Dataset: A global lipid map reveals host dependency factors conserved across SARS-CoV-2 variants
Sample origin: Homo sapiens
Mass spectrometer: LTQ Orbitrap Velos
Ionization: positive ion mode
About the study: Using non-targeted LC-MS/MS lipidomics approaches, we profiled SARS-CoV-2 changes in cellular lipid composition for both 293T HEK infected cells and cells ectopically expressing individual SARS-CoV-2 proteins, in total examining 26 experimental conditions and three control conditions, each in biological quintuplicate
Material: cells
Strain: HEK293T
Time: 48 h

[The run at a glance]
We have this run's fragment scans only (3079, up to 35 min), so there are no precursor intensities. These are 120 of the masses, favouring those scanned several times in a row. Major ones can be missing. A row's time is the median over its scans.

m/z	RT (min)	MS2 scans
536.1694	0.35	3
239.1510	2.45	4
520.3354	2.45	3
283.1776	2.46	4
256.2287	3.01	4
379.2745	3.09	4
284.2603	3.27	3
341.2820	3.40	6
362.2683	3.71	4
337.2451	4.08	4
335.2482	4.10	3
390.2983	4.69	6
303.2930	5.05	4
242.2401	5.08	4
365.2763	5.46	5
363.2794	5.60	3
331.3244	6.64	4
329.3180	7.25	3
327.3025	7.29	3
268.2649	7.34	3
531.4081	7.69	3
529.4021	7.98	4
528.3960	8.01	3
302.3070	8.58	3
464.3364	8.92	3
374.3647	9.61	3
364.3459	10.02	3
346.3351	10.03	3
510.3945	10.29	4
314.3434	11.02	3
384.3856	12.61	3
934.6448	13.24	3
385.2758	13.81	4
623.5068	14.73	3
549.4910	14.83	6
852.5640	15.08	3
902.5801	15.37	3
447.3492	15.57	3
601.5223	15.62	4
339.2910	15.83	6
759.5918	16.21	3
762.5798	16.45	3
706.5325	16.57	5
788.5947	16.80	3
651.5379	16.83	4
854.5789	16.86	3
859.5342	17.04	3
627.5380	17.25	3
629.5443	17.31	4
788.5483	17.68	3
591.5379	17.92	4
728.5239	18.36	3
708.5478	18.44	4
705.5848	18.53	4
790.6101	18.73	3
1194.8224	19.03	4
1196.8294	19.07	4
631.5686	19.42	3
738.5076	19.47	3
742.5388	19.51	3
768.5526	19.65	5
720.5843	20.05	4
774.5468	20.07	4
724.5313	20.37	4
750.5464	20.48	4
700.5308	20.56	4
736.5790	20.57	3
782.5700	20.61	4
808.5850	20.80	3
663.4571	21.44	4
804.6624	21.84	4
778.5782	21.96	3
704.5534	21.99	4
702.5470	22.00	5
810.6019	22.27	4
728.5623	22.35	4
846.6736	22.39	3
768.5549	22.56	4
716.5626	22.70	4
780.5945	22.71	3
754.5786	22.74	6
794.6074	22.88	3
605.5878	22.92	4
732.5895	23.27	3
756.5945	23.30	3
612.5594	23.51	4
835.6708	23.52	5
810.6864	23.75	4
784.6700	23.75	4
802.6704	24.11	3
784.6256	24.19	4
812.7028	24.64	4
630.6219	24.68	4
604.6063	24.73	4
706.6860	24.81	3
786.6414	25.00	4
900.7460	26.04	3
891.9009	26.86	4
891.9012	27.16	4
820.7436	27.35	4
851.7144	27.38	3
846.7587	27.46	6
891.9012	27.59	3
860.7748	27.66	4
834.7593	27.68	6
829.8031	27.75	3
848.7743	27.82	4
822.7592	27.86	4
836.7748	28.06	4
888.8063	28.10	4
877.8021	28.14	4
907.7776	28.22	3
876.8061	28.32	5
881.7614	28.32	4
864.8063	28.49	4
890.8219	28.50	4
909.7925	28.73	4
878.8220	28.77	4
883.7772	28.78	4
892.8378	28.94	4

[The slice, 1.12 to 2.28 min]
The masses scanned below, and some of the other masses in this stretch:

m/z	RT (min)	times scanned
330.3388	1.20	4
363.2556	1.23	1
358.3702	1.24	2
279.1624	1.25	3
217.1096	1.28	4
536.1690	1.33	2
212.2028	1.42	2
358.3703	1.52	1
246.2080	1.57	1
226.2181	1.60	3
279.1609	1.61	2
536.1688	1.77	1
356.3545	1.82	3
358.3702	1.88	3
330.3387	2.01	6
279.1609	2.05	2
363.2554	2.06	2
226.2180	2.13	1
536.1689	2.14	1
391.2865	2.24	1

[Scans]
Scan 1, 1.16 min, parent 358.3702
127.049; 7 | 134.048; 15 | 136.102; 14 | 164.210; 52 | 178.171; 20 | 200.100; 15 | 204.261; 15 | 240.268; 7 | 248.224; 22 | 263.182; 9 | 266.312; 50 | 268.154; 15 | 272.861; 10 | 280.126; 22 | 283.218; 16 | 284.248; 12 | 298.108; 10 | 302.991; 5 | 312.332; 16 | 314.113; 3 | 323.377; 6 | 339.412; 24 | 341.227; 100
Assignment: Ion formula probably C22H48NO2+. A better scan would help confirm this. Some main peaks are unassigned, so the spectrum may be mixed.

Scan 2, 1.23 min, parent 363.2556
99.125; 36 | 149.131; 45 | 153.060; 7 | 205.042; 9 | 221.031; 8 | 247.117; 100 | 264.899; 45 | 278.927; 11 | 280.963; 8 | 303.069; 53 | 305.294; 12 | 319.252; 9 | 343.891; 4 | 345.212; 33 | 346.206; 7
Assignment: Ion formula probably C22H35O4+. A better scan would help confirm this. Some main peaks are unassigned, so the spectrum may be mixed.

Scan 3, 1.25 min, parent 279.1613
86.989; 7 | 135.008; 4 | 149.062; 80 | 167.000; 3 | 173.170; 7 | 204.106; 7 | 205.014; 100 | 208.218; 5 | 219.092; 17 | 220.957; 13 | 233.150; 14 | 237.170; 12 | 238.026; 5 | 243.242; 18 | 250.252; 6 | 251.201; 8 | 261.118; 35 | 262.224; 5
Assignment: Ion formula probably C16H23O4+. A better scan would help confirm this. Some main peaks are unassigned, so the spectrum may be mixed.

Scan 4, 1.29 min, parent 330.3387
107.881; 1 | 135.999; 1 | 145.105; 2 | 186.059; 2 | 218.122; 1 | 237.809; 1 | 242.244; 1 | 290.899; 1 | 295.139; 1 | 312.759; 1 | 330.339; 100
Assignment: Ion formula probably C20H44NO2+.

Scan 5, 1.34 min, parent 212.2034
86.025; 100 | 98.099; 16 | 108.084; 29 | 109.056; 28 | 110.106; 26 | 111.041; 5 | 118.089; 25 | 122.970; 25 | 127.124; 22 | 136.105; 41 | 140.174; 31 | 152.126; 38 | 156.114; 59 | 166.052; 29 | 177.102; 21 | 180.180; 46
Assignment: Unknown.

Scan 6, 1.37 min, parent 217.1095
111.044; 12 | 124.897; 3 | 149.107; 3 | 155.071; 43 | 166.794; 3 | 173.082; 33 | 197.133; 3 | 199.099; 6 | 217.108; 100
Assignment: Mass differences fit H2O to 199.099. By mass alone: 173.082 C8H13O4+, 155.071 C8H11O3+.

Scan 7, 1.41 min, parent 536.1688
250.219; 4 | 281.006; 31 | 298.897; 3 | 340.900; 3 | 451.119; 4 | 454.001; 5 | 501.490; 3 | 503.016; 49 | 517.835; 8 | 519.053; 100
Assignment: Likely siloxane background ion. A better scan would help confirm this.

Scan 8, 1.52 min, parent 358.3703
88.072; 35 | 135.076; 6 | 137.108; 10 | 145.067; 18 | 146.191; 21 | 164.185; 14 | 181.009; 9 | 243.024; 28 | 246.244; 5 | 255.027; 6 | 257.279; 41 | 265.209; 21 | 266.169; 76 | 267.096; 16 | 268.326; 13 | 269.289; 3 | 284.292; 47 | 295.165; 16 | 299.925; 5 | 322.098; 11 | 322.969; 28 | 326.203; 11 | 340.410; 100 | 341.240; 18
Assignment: Ion formula probably C22H48NO2+. A better scan would help confirm this. Some main peaks are unassigned, so the spectrum may be mixed.

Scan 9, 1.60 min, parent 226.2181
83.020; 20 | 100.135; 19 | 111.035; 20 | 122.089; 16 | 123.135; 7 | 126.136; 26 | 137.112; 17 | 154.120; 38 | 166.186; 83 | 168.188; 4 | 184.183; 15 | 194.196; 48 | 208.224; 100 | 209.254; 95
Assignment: Ion formula probably C14H28NO+. A better scan would help confirm this. Some main peaks are unassigned, so the spectrum may be mixed.

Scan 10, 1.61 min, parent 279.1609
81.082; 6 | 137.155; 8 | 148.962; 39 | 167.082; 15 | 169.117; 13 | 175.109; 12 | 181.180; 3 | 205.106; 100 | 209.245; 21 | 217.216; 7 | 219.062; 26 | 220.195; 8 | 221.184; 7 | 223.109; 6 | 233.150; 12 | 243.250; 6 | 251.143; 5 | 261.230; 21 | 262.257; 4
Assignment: Ion formula probably C16H23O4+. A better scan would help confirm this. Some main peaks are unassigned, so the spectrum may be mixed.

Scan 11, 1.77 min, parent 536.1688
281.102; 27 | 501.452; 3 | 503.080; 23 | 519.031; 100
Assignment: Likely siloxane background ion. A better scan would help confirm this.

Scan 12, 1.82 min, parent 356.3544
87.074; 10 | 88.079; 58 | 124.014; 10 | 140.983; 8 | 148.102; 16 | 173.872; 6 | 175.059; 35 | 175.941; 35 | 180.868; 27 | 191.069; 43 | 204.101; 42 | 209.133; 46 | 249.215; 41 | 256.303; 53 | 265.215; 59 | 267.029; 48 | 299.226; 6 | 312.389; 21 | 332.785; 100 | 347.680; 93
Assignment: Ion formula probably C22H46NO2+. Some main peaks are unassigned, so the spectrum may be mixed.

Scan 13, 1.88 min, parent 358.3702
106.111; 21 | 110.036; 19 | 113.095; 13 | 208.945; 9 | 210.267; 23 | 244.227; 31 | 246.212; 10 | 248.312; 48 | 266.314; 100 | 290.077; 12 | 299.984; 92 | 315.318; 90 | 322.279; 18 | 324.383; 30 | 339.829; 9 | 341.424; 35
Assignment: Ion formula probably C22H48NO2+. A better scan would help confirm this. Some main peaks are unassigned, so the spectrum may be mixed.

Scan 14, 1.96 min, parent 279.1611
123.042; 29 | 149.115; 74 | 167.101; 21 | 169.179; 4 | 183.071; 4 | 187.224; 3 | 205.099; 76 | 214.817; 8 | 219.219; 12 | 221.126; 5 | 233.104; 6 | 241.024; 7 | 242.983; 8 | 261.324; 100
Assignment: Ion formula probably C16H23O4+. A better scan would help confirm this. Some main peaks are unassigned, so the spectrum may be mixed.

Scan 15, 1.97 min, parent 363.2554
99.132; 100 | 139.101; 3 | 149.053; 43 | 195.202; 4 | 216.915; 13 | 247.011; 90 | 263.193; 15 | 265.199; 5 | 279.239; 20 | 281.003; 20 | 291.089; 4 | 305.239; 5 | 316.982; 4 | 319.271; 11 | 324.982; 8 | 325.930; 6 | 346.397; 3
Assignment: Ion formula probably C22H35O4+. A better scan would help confirm this. Some main peaks are unassigned, so the spectrum may be mixed.

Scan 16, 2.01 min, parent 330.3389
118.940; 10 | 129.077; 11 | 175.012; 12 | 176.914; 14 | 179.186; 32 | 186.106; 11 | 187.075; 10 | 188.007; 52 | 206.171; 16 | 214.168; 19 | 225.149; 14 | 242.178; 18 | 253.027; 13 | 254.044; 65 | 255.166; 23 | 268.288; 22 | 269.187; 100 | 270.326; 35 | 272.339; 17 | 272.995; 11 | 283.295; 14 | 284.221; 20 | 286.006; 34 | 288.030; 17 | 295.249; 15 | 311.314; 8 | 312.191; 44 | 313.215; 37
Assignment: Ion formula probably C20H44NO2+. A better scan would help confirm this. Some main peaks are unassigned, so the spectrum may be mixed.

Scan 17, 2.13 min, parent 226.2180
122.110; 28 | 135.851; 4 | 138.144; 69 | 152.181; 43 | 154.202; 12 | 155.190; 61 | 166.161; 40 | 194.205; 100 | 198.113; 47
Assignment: Ion formula probably C14H28NO+. This ion alone may not settle the call. Some main peaks are unassigned, so the spectrum may be mixed.

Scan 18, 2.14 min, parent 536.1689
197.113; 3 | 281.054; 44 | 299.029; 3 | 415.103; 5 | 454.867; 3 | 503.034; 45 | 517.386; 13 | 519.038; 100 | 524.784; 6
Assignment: Likely siloxane background ion. A better scan would help confirm this.

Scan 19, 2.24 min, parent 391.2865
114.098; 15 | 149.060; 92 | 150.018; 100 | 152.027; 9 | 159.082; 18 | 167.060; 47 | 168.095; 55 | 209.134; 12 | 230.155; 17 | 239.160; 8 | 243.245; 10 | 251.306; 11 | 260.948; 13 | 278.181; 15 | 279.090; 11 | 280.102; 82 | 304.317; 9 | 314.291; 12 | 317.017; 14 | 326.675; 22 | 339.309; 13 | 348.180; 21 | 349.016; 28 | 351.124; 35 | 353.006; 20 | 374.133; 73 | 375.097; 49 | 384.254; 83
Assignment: Ion formula probably C24H39O4+. Some main peaks are unassigned, so the spectrum may be mixed.

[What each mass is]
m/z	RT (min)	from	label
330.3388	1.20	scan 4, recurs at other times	tentatively C20H44NO2+ (perhaps background, or a peak's tail)
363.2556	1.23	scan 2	tentatively C22H35O4+ (the spectrum may be mixed)
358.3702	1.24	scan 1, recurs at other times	tentatively C22H48NO2+ (the spectrum may be mixed) (perhaps background, or a peak's tail)
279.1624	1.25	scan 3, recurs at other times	tentatively C16H23O4+ (the spectrum may be mixed) (perhaps background, or a peak's tail)
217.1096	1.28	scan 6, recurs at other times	unknown (perhaps background, or a peak's tail)
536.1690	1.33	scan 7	probably a siloxane background ion
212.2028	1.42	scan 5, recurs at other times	unknown (perhaps background, or a peak's tail)
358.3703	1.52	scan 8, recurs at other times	tentatively C22H48NO2+ (the spectrum may be mixed) (perhaps background, or a peak's tail)
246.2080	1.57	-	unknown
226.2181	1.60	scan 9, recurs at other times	tentatively C14H28NO+ (the spectrum may be mixed) (perhaps background, or a peak's tail)
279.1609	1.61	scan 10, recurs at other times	tentatively C16H23O4+ (the spectrum may be mixed) (perhaps background, or a peak's tail)
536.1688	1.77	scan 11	probably a siloxane background ion
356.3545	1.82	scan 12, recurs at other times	tentatively C22H46NO2+ (the spectrum may be mixed) (perhaps background, or a peak's tail)
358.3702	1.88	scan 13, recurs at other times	tentatively C22H48NO2+ (the spectrum may be mixed) (perhaps background, or a peak's tail)
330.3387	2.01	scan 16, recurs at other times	tentatively C20H44NO2+ (the spectrum may be mixed) (perhaps background, or a peak's tail)
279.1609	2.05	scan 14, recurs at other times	tentatively C16H23O4+ (the spectrum may be mixed) (perhaps background, or a peak's tail)
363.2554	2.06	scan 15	tentatively C22H35O4+ (the spectrum may be mixed)
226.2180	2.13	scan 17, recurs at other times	tentatively C14H28NO+ (the spectrum may be mixed) (perhaps background, or a peak's tail)
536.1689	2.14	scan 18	probably a siloxane background ion
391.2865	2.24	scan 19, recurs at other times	tentatively C24H39O4+ (the spectrum may be mixed) (perhaps background, or a peak's tail)